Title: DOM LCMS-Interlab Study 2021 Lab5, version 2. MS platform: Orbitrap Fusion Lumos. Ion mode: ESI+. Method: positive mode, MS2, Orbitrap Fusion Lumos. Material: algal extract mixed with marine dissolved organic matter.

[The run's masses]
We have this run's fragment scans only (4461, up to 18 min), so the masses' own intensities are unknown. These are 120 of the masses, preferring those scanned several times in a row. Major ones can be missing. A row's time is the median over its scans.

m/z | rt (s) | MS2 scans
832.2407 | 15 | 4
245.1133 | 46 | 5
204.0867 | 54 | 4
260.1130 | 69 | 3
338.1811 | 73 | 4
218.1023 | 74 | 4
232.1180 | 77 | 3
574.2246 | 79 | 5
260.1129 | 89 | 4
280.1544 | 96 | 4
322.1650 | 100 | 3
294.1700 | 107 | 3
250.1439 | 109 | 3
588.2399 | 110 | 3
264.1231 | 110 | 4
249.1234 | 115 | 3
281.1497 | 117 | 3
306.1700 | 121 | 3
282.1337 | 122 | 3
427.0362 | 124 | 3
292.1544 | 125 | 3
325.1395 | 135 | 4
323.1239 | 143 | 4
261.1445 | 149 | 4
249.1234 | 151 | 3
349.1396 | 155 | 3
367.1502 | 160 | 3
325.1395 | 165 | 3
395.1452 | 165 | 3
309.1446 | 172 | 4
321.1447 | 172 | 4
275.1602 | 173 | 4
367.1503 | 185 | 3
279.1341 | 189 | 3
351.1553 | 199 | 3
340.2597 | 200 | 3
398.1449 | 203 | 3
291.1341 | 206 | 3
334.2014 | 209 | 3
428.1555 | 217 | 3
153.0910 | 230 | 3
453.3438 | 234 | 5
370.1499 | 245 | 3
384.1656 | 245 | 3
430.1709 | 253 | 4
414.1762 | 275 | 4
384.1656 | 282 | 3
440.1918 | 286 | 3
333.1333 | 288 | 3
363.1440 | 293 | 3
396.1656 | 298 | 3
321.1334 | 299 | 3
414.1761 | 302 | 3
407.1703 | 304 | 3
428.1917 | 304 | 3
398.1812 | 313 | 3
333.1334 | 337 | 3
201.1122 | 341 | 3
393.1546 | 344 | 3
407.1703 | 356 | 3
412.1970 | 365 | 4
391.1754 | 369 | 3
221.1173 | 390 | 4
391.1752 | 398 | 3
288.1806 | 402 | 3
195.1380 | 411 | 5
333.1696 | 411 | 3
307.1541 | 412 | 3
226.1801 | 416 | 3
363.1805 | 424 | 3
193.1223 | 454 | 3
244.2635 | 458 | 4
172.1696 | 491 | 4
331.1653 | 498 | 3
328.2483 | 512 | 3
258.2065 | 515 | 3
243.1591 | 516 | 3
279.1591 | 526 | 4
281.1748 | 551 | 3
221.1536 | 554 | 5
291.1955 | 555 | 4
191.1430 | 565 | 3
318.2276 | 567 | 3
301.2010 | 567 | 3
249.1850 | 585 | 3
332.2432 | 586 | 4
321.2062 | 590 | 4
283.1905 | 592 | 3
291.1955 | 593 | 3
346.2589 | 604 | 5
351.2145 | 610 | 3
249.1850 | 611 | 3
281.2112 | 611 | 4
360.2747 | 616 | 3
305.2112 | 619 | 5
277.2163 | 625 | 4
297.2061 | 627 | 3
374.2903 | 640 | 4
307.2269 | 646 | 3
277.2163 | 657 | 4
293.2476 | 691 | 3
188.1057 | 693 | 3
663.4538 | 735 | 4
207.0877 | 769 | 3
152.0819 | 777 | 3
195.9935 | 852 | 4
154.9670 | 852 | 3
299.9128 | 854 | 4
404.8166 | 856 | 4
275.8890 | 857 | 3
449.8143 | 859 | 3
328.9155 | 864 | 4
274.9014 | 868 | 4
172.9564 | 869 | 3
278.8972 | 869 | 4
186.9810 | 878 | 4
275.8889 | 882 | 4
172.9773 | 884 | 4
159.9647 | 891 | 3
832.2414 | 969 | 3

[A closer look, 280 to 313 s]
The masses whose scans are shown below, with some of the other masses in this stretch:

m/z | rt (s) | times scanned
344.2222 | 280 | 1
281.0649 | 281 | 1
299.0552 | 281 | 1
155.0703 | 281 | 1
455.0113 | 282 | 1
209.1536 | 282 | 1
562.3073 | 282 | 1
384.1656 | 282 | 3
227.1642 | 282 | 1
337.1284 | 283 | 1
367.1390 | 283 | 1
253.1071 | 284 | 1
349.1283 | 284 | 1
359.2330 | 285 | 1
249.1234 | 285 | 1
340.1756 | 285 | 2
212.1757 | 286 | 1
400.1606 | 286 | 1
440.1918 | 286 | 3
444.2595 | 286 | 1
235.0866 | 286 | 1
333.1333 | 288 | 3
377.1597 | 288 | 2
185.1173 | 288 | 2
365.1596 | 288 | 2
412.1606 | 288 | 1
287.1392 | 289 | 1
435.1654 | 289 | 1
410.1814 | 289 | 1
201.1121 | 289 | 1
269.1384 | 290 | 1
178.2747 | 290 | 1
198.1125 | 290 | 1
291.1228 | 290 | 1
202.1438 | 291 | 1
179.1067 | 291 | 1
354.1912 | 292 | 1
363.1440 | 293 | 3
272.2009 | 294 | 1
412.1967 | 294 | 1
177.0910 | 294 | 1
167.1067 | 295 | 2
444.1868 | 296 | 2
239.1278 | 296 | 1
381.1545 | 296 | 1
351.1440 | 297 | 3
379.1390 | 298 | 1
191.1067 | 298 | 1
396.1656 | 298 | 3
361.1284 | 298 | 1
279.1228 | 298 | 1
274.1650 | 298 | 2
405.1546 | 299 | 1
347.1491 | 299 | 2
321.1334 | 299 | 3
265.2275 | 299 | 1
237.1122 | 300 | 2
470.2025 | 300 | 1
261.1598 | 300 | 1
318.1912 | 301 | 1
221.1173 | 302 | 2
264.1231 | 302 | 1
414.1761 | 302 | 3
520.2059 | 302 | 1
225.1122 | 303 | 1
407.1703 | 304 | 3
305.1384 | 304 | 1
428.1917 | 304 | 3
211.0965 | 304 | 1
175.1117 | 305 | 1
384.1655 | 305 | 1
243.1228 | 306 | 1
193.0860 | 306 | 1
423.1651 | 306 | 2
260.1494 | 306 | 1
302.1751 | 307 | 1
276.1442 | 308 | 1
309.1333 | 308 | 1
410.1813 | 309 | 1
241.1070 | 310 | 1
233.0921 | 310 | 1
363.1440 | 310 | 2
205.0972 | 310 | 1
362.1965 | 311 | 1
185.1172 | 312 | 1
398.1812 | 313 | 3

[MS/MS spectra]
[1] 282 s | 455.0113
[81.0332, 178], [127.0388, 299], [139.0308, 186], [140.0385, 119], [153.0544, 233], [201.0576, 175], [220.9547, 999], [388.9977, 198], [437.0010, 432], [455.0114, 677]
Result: Mass differences fit H2O to 437.0010. Fragments with one fitting formula: 153.0544 C8H9O3+, 127.0388 C6H7O3+, 81.0332 C5H5O+. No formula scored well. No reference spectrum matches.

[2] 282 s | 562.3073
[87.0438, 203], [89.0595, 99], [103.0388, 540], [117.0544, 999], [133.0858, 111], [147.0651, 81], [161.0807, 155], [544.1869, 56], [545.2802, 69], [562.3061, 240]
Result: [M+NH4]+ of C23H44O14; best candidate, uncertain: COC(=O)COCCOCCOCCOCCOCCOCCOCCOCCOCCOCC(=O)O.
Assigned peaks: 87.0438 C4H7O2+; 89.0595 C4H9O2+; 103.0388 C4H7O3+; 117.0544 C5H9O3+; 133.0858 C6H13O3+; 147.0651 C6H11O4+; 161.0807 C7H13O4+; 545.2802 C23H45O14+ (loss of NH3); 562.3061 C23H48NO14+ precursor
Ranked candidates for C23H44O14 [M+NH4]+: COC(=O)COCCOCCOCCOCCOCCOCCOCCOCCOCCOCC(=O)O, p=0.60; other, p=0.40

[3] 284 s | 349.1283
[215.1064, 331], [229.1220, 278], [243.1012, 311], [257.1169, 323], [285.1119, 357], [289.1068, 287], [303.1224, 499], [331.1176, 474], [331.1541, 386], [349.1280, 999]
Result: Ion C18H21O7+, likely [M+H]+ of C18H20O7; structure open.
Assigned peaks: 215.1064 C14H15O2+ (loss of C4H6O5); 229.1220 C15H17O2+ (loss of C3H4O5); 243.1012 C15H15O3+ (loss of C3H6O4); 257.1169 C16H17O3+ (loss of C2H4O4); 285.1119 C17H17O4+ (loss of CH2O2 + H2O); 289.1068 C16H17O5+ (loss of C2H4O2); 303.1224 C17H19O5+ (loss of CH2O2); 331.1176 C18H19O6+ (loss of H2O); 349.1280 C18H21O7+ precursor

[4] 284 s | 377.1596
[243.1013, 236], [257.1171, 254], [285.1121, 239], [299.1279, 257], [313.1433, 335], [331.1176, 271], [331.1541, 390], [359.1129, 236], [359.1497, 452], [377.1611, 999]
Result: Ion C20H25O7+, likely [M+H]+ of C20H24O7; structure open.
Assigned peaks: 243.1013 C15H15O3+ (loss of C5H10O4); 257.1171 C16H17O3+ (loss of C4H8O4); 285.1121 C17H17O4+ (loss of C3H8O3); 299.1279 C18H19O4+ (loss of C2H6O3); 313.1433 C19H21O4+ (loss of CH2O2 + H2O); 331.1176 C18H19O6+ (loss of C2H6O); 331.1541 C19H23O5+ (loss of CH2O2); 377.1611 C20H25O7+ precursor
Ranked candidates for C20H24O7 [M+H]+: Ailanthone, C=C1C(O)C2(O)OCC34C(CC5C(C)=CC(=O)C(O)C5(C)C23)OC(=O)CC14, p=0.06; CC1C(=O)OC2CC34C5CC(C(C)(C)C)C36CC(=O)OC6OC4(C(=O)O5)C21, p=0.05; Shinjudilactone, CC1=CC(=O)C(O)C2(C)C1CC1OC(=O)CC3C(C)C4(O)C(=O)OCC13C42, p=0.05; other, p=0.84

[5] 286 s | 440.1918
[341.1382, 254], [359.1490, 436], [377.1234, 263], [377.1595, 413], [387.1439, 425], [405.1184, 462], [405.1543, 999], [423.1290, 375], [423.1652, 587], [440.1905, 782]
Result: Ion C21H30NO9+, likely [M+NH4]+ of C21H26O9; structure open.
Assigned peaks: 341.1382 C20H21O5+; 359.1490 C20H23O6+; 377.1234 C19H21O8+; 377.1595 C20H25O7+ (loss of CH5NO2); 387.1439 C21H23O7+ (loss of 2 H2O + NH3); 405.1543 C21H25O8+ (loss of H2O + NH3); 423.1652 C21H27O9+ (loss of NH3); 440.1905 C21H30NO9+ precursor

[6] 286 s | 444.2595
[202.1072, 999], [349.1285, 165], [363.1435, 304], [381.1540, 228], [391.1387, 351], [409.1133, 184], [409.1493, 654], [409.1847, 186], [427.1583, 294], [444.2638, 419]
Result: Ion formula probably C22H38NO8+. This spectrum alone may not be enough to confirm it. Some main peaks are unassigned, so the spectrum may be mixed.

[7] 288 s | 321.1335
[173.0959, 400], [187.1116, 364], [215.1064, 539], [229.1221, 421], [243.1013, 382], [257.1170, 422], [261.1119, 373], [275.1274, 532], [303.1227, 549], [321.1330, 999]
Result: The ion is C17H21O6+.
Assigned peaks: 173.0959 C12H13O+ (loss of C5H8O5); 187.1116 C13H15O+ (loss of C4H6O5); 215.1064 C14H15O2+ (loss of C3H6O4); 229.1221 C15H17O2+ (loss of C2H4O4); 243.1013 C15H15O3+ (loss of C2H6O3); 257.1170 C16H17O3+ (loss of CH2O2 + H2O); 261.1119 C15H17O4+ (loss of C2H4O2); 275.1274 C16H19O4+ (loss of CH2O2); 303.1227 C17H19O5+ (loss of H2O); 321.1330 C17H21O6+ precursor

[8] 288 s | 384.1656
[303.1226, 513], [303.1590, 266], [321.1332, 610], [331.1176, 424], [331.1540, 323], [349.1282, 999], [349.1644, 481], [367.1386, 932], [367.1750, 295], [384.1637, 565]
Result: The ion is C18H26NO8+.
Assigned peaks: 303.1226 C17H19O5+; 321.1332 C17H21O6+ (loss of CH5NO2); 331.1176 C18H19O6+ (loss of 2 H2O + NH3); 349.1282 C18H21O7+ (loss of H2O + NH3); 367.1386 C18H23O8+ (loss of NH3); 384.1637 C18H26NO8+ precursor

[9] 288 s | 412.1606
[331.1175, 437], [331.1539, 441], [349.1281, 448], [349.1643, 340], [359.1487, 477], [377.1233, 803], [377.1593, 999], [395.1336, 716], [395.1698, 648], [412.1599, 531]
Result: Ion C19H26NO9+, likely [M+NH4]+ of C19H22O9; structure open.
Assigned peaks: 331.1175 C18H19O6+; 349.1281 C18H21O7+ (loss of CH5NO2); 377.1233 C19H21O8+ (loss of H2O + NH3); 395.1336 C19H23O9+ (loss of NH3); 412.1599 C19H26NO9+ precursor

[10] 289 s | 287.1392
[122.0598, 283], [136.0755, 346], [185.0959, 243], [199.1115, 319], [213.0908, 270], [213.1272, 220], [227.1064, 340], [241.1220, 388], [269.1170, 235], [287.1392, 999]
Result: Tentative formulas, best first: C16H19N2O3+, score 0.68. Top candidate: [M+H]+ of C16H18N2O3. Under C16H19N2O3+: fragments: 227.1064 C15H15O2+, 213.1272 C15H17O+, 213.0908 C14H13O2+, 199.1115 C14H15O+, 185.0959 C13H13O+, 136.0755 C8H10NO+, 122.0598 C7H8NO+. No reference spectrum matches.

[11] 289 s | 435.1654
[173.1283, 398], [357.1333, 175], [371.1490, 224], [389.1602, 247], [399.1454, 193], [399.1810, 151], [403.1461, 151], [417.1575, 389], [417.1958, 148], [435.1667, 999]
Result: Ion C22H27O9+, likely [M+H]+ of C22H26O9; structure open.
Assigned peaks: 357.1333 C20H21O6+ (loss of C2H6O3); 371.1490 C21H23O6+ (loss of CH2O2 + H2O); 435.1667 C22H27O9+ precursor

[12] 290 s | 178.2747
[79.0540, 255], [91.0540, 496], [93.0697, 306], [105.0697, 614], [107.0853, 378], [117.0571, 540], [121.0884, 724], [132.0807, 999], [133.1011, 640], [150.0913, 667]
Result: No formula scored well. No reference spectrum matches.

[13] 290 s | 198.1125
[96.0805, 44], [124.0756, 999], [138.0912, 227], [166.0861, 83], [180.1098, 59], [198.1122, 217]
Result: Ion C10H16NO3+, likely [M+H]+ of C10H15NO3; structure open.
Assigned peaks: 96.0805 C6H10N+ (loss of C4H6O3); 124.0756 C7H10NO+ (loss of C3H6O2); 138.0912 C8H12NO+ (loss of C2H4O2); 166.0861 C9H12NO2+ (loss of CH4O); 198.1122 C10H16NO3+ precursor

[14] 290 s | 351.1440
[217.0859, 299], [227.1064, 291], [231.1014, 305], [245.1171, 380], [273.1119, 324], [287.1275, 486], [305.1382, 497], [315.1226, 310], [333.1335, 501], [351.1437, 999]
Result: The ion is C18H23O7+.
Assigned peaks: 217.0859 C13H13O3+ (loss of C5H10O4); 227.1064 C15H15O2+ (loss of C3H8O5); 231.1014 C14H15O3+ (loss of C4H8O4); 245.1171 C15H17O3+ (loss of C3H6O4); 273.1119 C16H17O4+ (loss of C2H6O3); 287.1275 C17H19O4+ (loss of CH2O2 + H2O); 305.1382 C17H21O5+ (loss of CH2O2); 315.1226 C18H19O5+ (loss of 2 H2O); 333.1335 C18H21O6+ (loss of H2O); 351.1437 C18H23O7+ precursor

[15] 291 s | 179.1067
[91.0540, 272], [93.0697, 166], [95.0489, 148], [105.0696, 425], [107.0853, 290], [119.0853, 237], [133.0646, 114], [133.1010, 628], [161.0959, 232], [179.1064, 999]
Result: Ion C11H15O2+, likely [M+H]+ of C11H14O2; structure open.
Assigned peaks: 91.0540 C7H7+ (loss of C4H8O2); 93.0697 C7H9+ (loss of C4H6O2); 95.0489 C6H7O+ (loss of C5H8O); 105.0696 C8H9+ (loss of C3H6O2); 107.0853 C8H11+ (loss of C3H4O2); 119.0853 C9H11+ (loss of C2H4O2); 133.0646 C9H9O+ (loss of C2H6O); 133.1010 C10H13+ (loss of CH2O2); 161.0959 C11H13O+ (loss of H2O); 179.1064 C11H15O2+ precursor
Ranked candidates: Loliolide, CC1(C)CC(O)CC2(C)OC(=O)C=C12 as [M+H-H2O]+, p=0.19; 4a,7-dimethyl-6,8a-dihydro-5H-chromen-2-one, CC1=CC2OC(=O)C=CC2(C)CC1 as [M+H]+, p=0.04; other, p=0.77

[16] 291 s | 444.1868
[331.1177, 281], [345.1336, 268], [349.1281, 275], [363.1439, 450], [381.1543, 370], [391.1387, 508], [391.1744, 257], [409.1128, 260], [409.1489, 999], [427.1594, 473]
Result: Ion C20H30NO10+, likely [M+NH4]+ of C20H26O10; structure open.
Assigned peaks: 331.1177 C18H19O6+; 345.1336 C19H21O6+; 349.1281 C18H21O7+; 363.1439 C19H23O7+; 381.1543 C19H25O8+ (loss of CH5NO2); 391.1387 C20H23O8+ (loss of 2 H2O + NH3); 409.1489 C20H25O9+ (loss of H2O + NH3); 427.1594 C20H27O10+ (loss of NH3)

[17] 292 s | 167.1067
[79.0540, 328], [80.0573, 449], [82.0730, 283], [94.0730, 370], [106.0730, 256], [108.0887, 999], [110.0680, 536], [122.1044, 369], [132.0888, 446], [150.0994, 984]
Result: The ion is C10H15O2+. May be an in-source fragment. Some main peaks are unassigned, so the spectrum may be mixed.

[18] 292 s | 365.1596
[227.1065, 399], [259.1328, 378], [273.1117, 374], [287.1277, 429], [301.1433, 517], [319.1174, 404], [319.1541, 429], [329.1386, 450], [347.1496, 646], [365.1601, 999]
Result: Ion C19H25O7+, likely [M+H]+ of C19H24O7; structure open.
Assigned peaks: 227.1065 C15H15O2+ (loss of C4H10O5); 259.1328 C16H19O3+ (loss of C3H6O4); 273.1117 C16H17O4+ (loss of C3H8O3); 287.1277 C17H19O4+ (loss of C2H6O3); 301.1433 C18H21O4+ (loss of CH2O2 + H2O); 319.1174 C17H19O6+ (loss of C2H6O); 319.1541 C18H23O5+ (loss of CH2O2); 329.1386 C19H21O5+ (loss of 2 H2O); 365.1601 C19H25O7+ precursor

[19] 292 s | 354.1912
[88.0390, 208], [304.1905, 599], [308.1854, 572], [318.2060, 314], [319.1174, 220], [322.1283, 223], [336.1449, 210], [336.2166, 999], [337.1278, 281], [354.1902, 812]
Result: Ion formula probably C18H28NO6+.

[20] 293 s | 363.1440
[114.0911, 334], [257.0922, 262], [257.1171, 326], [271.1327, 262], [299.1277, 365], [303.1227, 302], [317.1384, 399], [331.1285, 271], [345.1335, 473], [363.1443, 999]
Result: The ion is C19H23O7+.
Assigned peaks: 257.1171 C16H17O3+ (loss of C3H6O4); 271.1327 C17H19O3+ (loss of C2H4O4); 299.1277 C18H19O4+ (loss of CH2O2 + H2O); 303.1227 C17H19O5+ (loss of C2H4O2); 317.1384 C18H21O5+ (loss of CH2O2); 345.1335 C19H21O6+ (loss of H2O); 363.1443 C19H23O7+ precursor

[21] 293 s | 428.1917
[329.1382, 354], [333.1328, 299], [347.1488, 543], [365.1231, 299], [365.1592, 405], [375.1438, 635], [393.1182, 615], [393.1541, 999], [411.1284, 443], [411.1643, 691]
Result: Ion C20H30NO9+, likely [M+NH4]+ of C20H26O9; structure open.
Assigned peaks: 329.1382 C19H21O5+; 333.1328 C18H21O6+; 347.1488 C19H23O6+; 365.1231 C18H21O8+; 365.1592 C19H25O7+ (loss of CH5NO2); 375.1438 C20H23O7+ (loss of 2 H2O + NH3); 393.1541 C20H25O8+ (loss of H2O + NH3); 411.1643 C20H27O9+ (loss of NH3)

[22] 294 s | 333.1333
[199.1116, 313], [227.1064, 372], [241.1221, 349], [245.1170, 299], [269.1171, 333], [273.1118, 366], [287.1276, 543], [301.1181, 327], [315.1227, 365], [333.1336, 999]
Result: The ion is C18H21O6+.
Assigned peaks: 199.1116 C14H15O+ (loss of C4H6O5); 227.1064 C15H15O2+ (loss of C3H6O4); 241.1221 C16H17O2+ (loss of C2H4O4); 245.1170 C15H17O3+ (loss of C3H4O3); 269.1171 C17H17O3+ (loss of CH2O2 + H2O); 273.1118 C16H17O4+ (loss of C2H4O2); 287.1276 C17H19O4+ (loss of CH2O2); 315.1227 C18H19O5+ (loss of H2O); 333.1336 C18H21O6+ precursor

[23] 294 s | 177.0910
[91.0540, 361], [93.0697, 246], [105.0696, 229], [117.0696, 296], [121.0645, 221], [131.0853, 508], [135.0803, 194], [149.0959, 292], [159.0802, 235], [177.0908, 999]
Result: The ion is C11H13O2+.
Assigned peaks: 91.0540 C7H7+ (loss of C4H6O2); 93.0697 C7H9+ (loss of C4H4O2); 105.0696 C8H9+ (loss of C3H4O2); 117.0696 C9H9+ (loss of C2H4O2); 121.0645 C8H9O+ (loss of C3H4O); 131.0853 C10H11+ (loss of CH2O2); 135.0803 C9H11O+ (loss of C2H2O); 149.0959 C10H13O+ (loss of CO); 159.0802 C11H11O+ (loss of H2O); 177.0908 C11H13O2+ precursor

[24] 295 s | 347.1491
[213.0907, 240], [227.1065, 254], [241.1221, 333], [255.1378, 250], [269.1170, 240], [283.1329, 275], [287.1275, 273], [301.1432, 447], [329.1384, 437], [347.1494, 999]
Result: The ion is C19H23O6+.
Assigned peaks: 213.0907 C14H13O2+ (loss of C5H10O4); 227.1065 C15H15O2+ (loss of C4H8O4); 241.1221 C16H17O2+ (loss of C3H6O4); 255.1378 C17H19O2+ (loss of C2H4O4); 269.1170 C17H17O3+ (loss of C2H6O3); 283.1329 C18H19O3+ (loss of CH2O2 + H2O); 287.1275 C17H19O4+ (loss of C2H4O2); 301.1432 C18H21O4+ (loss of CH2O2); 329.1384 C19H21O5+ (loss of H2O); 347.1494 C19H23O6+ precursor

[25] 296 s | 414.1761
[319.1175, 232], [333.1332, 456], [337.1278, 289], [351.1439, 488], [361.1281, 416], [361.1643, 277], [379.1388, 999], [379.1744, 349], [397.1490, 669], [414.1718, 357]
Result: Ion C19H28NO9+, likely [M+NH4]+ of C19H24O9; structure open.
Assigned peaks: 319.1175 C17H19O6+; 333.1332 C18H21O6+; 337.1278 C17H21O7+ (loss of C2H7NO2); 351.1439 C18H23O7+ (loss of CH5NO2); 361.1281 C19H21O7+ (loss of 2 H2O + NH3); 379.1388 C19H23O8+ (loss of H2O + NH3); 397.1490 C19H25O9+ (loss of NH3); 414.1718 C19H28NO9+ precursor

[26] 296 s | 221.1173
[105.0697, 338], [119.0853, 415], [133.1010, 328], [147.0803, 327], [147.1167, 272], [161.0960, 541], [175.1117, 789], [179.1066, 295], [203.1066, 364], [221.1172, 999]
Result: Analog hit: 9,9a-dihydroxy-3,4a,5-trimethyl-5,6,7,8,8a,9-hexahydro-4H-benzo[f][1]benzofuran-2-one | CC1=C2CC3(C)C(C)CCCC3C(O)C2(O)OC1=O | [M+H-H2O]+ | delta -28.0313 | -C2H4. Ion formula C13H17O3+. The formula is firmer than the structure.
Assigned peaks: 105.0697 C8H9+ (loss of C5H8O3); 119.0853 C9H11+ (loss of C4H6O3); 133.1010 C10H13+ (loss of C3H4O3); 147.0803 C10H11O+ (loss of C3H6O2); 147.1167 C11H15+ (loss of C2H2O3); 161.0960 C11H13O+ (loss of C2H4O2); 175.1117 C12H15O+ (loss of CH2O2); 203.1066 C13H15O2+ (loss of H2O); 221.1172 C13H17O3+ precursor

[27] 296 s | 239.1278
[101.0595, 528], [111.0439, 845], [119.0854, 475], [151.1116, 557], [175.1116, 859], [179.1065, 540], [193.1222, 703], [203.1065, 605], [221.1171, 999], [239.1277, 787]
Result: The ion is C13H19O4+.
Assigned peaks: 101.0595 C5H9O2+ (loss of C8H10O2); 111.0439 C6H7O2+ (loss of C7H12O2); 119.0854 C9H11+ (loss of C4H8O4); 151.1116 C10H15O+ (loss of C3H4O3); 175.1116 C12H15O+ (loss of CH2O2 + H2O); 179.1065 C11H15O2+ (loss of C2H4O2); 193.1222 C12H17O2+ (loss of CH2O2); 203.1065 C13H15O2+ (loss of 2 H2O); 221.1171 C13H17O3+ (loss of H2O); 239.1277 C13H19O4+ precursor

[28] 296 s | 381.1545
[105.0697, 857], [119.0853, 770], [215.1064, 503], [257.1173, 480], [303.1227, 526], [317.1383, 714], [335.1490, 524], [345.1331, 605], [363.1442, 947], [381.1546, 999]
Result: Ion C19H25O8+, likely [M+H]+ of C19H24O8; structure open.
Assigned peaks: 105.0697 C8H9+; 119.0853 C9H11+; 215.1064 C14H15O2+ (loss of C5H10O6); 257.1173 C16H17O3+ (loss of C3H8O5); 303.1227 C17H19O5+ (loss of C2H6O3); 317.1383 C18H21O5+ (loss of CH2O2 + H2O); 335.1490 C18H23O6+ (loss of CH2O2); 345.1331 C19H21O6+ (loss of 2 H2O); 363.1442 C19H23O7+ (loss of H2O); 381.1546 C19H25O8+ precursor

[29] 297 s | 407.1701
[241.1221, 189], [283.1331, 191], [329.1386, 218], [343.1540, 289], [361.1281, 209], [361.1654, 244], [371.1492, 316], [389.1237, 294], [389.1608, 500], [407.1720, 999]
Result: Mass differences fit 2 H2O to 371.1492, C2H6O to 361.1281, CH2O2 + H2O to 343.1540. No formula scored well. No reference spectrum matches.

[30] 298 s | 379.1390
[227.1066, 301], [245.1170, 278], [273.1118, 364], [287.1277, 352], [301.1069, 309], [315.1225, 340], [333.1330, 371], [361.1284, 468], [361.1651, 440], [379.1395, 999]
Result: Appears at about the same time as scan 25, and the two masses fit one molecule, C19H24O9, as [M+NH4]+ there and [M+H-H2O]+ here. That would make the ion C19H23O8+.
Assigned peaks: 227.1066 C15H15O2+ (loss of C4H8O6); 245.1170 C15H17O3+ (loss of C4H6O5); 273.1118 C16H17O4+ (loss of C3H6O4); 287.1277 C17H19O4+ (loss of C2H4O4); 301.1069 C17H17O5+ (loss of C2H6O3); 315.1225 C18H19O5+ (loss of CH2O2 + H2O); 333.1330 C18H21O6+ (loss of CH2O2); 361.1284 C19H21O7+ (loss of H2O); 379.1395 C19H23O8+ precursor

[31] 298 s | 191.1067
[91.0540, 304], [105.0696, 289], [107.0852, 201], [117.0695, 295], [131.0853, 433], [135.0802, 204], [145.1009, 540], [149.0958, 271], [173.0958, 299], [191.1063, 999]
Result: The ion is C12H15O2+.
Assigned peaks: 91.0540 C7H7+ (loss of C5H8O2); 105.0696 C8H9+ (loss of C4H6O2); 107.0852 C8H11+ (loss of C4H4O2); 117.0695 C9H9+ (loss of C3H6O2); 131.0853 C10H11+ (loss of C2H4O2); 135.0802 C9H11O+ (loss of C3H4O); 145.1009 C11H13+ (loss of CH2O2); 149.0958 C10H13O+ (loss of C2H2O); 173.0958 C12H13O+ (loss of H2O); 191.1063 C12H15O2+ precursor

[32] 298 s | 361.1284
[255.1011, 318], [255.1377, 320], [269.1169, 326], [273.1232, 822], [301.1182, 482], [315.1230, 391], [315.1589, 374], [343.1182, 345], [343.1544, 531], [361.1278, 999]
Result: Ion formula probably C19H21O7+.
Assigned peaks: 255.1011 C16H15O3+ (loss of C3H6O4); 255.1377 C17H19O2+ (loss of C2H2O5); 269.1169 C17H17O3+ (loss of C2H4O4); 315.1230 C18H19O5+ (loss of CH2O2); 361.1278 C19H21O7+ precursor

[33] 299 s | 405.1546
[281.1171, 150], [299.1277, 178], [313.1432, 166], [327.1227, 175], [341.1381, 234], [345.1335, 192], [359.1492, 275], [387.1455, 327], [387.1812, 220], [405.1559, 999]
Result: Ion formula probably C21H25O8+.
Assigned peaks: 281.1171 C18H17O3+ (loss of C3H8O5); 299.1277 C18H19O4+ (loss of C3H6O4); 313.1432 C19H21O4+ (loss of C2H4O4); 327.1227 C19H19O5+ (loss of C2H6O3); 341.1381 C20H21O5+ (loss of CH2O2 + H2O); 345.1335 C19H21O6+ (loss of C2H4O2); 359.1492 C20H23O6+ (loss of CH2O2); 405.1559 C21H25O8+ precursor

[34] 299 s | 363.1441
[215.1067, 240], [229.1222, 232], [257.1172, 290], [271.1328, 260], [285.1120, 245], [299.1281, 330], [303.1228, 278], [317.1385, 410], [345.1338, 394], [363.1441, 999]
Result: Elutes with scan 28, and together they fit one molecule, C19H24O8, as [M+H]+ there and [M+H-H2O]+ here. That would make the ion C19H23O7+.
Assigned peaks: 215.1067 C14H15O2+ (loss of C5H8O5); 229.1222 C15H17O2+ (loss of C4H6O5); 257.1172 C16H17O3+ (loss of C3H6O4); 271.1328 C17H19O3+ (loss of C2H4O4); 285.1120 C17H17O4+ (loss of C2H6O3); 299.1281 C18H19O4+ (loss of CH2O2 + H2O); 303.1228 C17H19O5+ (loss of C2H4O2); 317.1385 C18H21O5+ (loss of CH2O2); 345.1338 C19H21O6+ (loss of H2O); 363.1441 C19H23O7+ precursor

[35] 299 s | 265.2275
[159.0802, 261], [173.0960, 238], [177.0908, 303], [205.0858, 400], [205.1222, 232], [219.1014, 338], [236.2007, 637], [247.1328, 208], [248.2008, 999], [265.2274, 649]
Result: The ion is C16H29N2O+. A better scan would help confirm this.
Assigned peaks: 236.2007 C15H26NO+ (loss of CH3N); 248.2008 C16H26NO+ (loss of NH3); 265.2274 C16H29N2O+ precursor

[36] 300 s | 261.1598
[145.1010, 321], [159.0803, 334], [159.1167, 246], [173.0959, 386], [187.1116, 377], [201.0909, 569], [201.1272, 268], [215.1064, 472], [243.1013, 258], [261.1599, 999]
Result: Ion formula probably C15H21N2O2+. This spectrum alone may not be enough to confirm it.
Assigned peaks: 145.1010 C11H13+ (loss of C4H8N2O2); 159.0803 C11H11O+ (loss of C4H10N2O); 159.1167 C12H15+ (loss of C3H6N2O2); 173.0959 C12H13O+ (loss of C3H8N2O); 187.1116 C13H15O+ (loss of C2H6N2O); 201.0909 C13H13O2+ (loss of C2H8N2); 201.1272 C14H17O+ (loss of CH4N2O); 215.1064 C14H15O2+ (loss of CH6N2); 261.1599 C15H21N2O2+ precursor
Ranked candidates for C15H21N2O2 [M]+: COC(=O)C(Cc1c[nH]c2ccccc12)[N+](C)(C)C, p=0.51; other, p=0.49

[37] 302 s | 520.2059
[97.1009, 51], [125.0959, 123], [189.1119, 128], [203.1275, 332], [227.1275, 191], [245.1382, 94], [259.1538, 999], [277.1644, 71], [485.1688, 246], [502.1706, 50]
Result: Ion C19H38NO13S+, likely [M+NH4]+ of C19H34O13S; structure open.
Assigned peaks: 97.1009 C7H13+; 125.0959 C8H13O+; 189.1119 C9H17O4+; 203.1275 C10H19O4+; 227.1275 C12H19O4+; 245.1382 C12H21O5+; 259.1538 C13H23O5+; 277.1644 C13H25O6+; 485.1688 C19H33O12S+ (loss of H2O + NH3)
Ranked candidates for C19H34O13S [M+NH4]+: COC(=O)CCCCCCCC(=O)OCC(O)COC1OC(CS(=O)(=O)O)C(O)C(O)C1O (in silico), p=0.15; COC(=O)CCCCCCCC(=O)OCC(CO)OC1OC(CS(=O)(=O)O)C(O)C(O)C1O (in silico), p=0.03; other, p=0.82

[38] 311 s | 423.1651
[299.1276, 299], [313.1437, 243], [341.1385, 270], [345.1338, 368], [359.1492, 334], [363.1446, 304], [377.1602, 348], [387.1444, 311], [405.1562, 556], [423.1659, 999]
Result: Ion C21H27O9+, likely [M+H]+ of C21H26O9; structure open.
Assigned peaks: 299.1276 C18H19O4+ (loss of C3H8O5); 313.1437 C19H21O4+ (loss of C2H6O5); 341.1385 C20H21O5+; 345.1338 C19H21O6+ (loss of C2H6O3); 359.1492 C20H23O6+ (loss of CH2O2 + H2O); 423.1659 C21H27O9+ precursor

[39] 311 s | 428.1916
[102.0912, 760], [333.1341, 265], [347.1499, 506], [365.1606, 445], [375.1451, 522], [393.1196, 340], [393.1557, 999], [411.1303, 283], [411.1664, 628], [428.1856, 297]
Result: The ion is C20H30NO9+.

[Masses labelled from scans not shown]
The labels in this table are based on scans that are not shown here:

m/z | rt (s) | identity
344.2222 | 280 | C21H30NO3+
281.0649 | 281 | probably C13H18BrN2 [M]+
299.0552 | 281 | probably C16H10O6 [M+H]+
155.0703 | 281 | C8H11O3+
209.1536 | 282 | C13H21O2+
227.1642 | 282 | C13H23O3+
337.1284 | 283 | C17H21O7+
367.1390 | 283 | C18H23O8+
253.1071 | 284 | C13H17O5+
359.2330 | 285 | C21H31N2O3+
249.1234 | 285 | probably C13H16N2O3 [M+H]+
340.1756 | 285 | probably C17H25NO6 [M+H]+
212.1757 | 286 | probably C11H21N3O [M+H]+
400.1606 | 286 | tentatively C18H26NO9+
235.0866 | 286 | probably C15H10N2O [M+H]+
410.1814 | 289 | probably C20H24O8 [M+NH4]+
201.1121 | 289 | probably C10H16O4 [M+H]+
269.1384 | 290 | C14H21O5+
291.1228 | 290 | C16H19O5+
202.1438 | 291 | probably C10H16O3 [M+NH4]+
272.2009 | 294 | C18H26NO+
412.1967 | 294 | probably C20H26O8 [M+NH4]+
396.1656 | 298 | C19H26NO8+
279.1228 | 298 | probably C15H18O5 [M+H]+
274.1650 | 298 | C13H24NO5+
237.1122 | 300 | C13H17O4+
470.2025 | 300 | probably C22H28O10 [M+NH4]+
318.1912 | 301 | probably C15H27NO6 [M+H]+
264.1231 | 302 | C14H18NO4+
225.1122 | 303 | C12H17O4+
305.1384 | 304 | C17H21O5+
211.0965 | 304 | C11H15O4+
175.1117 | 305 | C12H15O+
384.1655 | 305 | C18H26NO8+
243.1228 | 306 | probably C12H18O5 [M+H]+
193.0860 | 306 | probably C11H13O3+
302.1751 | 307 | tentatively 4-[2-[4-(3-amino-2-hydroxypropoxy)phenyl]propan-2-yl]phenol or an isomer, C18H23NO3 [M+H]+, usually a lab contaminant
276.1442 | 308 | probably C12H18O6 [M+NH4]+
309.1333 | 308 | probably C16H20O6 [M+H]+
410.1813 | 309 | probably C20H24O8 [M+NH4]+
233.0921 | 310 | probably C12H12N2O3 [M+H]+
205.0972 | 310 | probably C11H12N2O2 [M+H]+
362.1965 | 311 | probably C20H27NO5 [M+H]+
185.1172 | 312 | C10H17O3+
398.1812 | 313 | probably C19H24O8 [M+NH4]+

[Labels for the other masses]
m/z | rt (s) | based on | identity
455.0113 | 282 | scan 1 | no label
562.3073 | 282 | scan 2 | tentatively COC(=O)COCCOCCOCCOCCOCCOCCOCCOCCOCCOCC(=O)O, C23H44O14 [M+NH4]+, usually a lab contaminant
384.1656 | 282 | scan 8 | C18H26NO8+
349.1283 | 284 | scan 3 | probably C18H20O7 [M+H]+
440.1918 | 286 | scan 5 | probably C21H26O9 [M+NH4]+
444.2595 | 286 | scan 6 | tentatively C22H38NO8+ (the spectrum may be mixed)
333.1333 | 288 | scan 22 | C18H21O6+
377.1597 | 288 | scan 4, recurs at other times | probably C20H24O7 [M+H]+ (perhaps background, or a peak's tail)
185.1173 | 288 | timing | probably [M+H]+ of the molecule that gives 202.1438 (C10H16O3)
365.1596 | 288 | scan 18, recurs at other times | probably C19H24O7 [M+H]+ (perhaps background, or a peak's tail)
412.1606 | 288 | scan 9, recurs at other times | probably C19H22O9 [M+NH4]+ (perhaps background, or a peak's tail)
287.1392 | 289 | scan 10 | no label
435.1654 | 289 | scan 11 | probably C22H26O9 [M+H]+
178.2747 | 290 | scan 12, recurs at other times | no label (perhaps background, or a peak's tail)
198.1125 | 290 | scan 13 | probably C10H15NO3 [M+H]+
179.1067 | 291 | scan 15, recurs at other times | probably C11H14O2 [M+H]+ (perhaps background, or a peak's tail)
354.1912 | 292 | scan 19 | tentatively C18H28NO6+
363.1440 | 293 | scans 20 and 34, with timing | probably [M+H-H2O]+ of the molecule that gives 381.1545 (C19H24O8)
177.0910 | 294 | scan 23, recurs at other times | C11H13O2+ (perhaps background, or a peak's tail)
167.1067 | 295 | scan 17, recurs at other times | probably C10H15O2+ (the spectrum may be mixed) (perhaps background, or a peak's tail)
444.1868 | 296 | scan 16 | probably C20H26O10 [M+NH4]+
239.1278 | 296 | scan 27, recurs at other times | C13H19O4+ (perhaps background, or a peak's tail)
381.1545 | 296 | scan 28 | probably C19H24O8 [M+H]+
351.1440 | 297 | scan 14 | C18H23O7+
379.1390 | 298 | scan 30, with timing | probably [M+H-H2O]+ of the molecule that gives 414.1761 (C19H24O9)
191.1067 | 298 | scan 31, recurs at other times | C12H15O2+ (perhaps background, or a peak's tail)
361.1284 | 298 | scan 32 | tentatively C19H21O7+
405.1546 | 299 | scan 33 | tentatively C21H25O8+
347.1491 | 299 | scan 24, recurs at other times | C19H23O6+ (perhaps background, or a peak's tail)
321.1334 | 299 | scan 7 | C17H21O6+
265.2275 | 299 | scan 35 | probably C16H29N2O+
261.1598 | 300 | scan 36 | tentatively C15H21N2O2+
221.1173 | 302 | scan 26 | C13H17O3+
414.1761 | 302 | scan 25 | probably C19H24O9 [M+NH4]+
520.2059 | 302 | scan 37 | probably C19H34O13S [M+NH4]+
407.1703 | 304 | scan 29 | no label
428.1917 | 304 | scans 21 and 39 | probably C20H26O9 [M+NH4]+
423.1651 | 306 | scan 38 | probably C21H26O9 [M+H]+
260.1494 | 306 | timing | probably [M+NH4]+ of the molecule that gives 243.1228 (C12H18O5)
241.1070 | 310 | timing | probably [M+H-H2O]+ of the molecule that gives 276.1442 (C12H18O6)
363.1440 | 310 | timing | probably [M+H-H2O]+ of the molecule that gives 398.1812 (C19H24O8)

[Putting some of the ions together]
- At 291 s, 2 masses probably come from one molecule, C10H16O3: 202.1438 [M+NH4]+ and 185.1173 [M+H]+.
- At 296 s, 2 masses probably come from one molecule, C19H24O8: 381.1545 [M+H]+ and 363.1440 [M+H-H2O]+.
- At 302 s, 2 masses probably come from one molecule, C19H24O9: 414.1761 [M+NH4]+ and 379.1390 [M+H-H2O]+.
- At 306 s, 2 masses probably come from one molecule, C12H18O5: 243.1228 [M+H]+ and 260.1494 [M+NH4]+.
- At 308 s, 2 masses probably come from one molecule, C12H18O6: 276.1442 [M+NH4]+ and 241.1070 [M+H-H2O]+.
- At 313 s, 2 masses probably come from one molecule, C19H24O8: 398.1812 [M+NH4]+ and 363.1440 [M+H-H2O]+.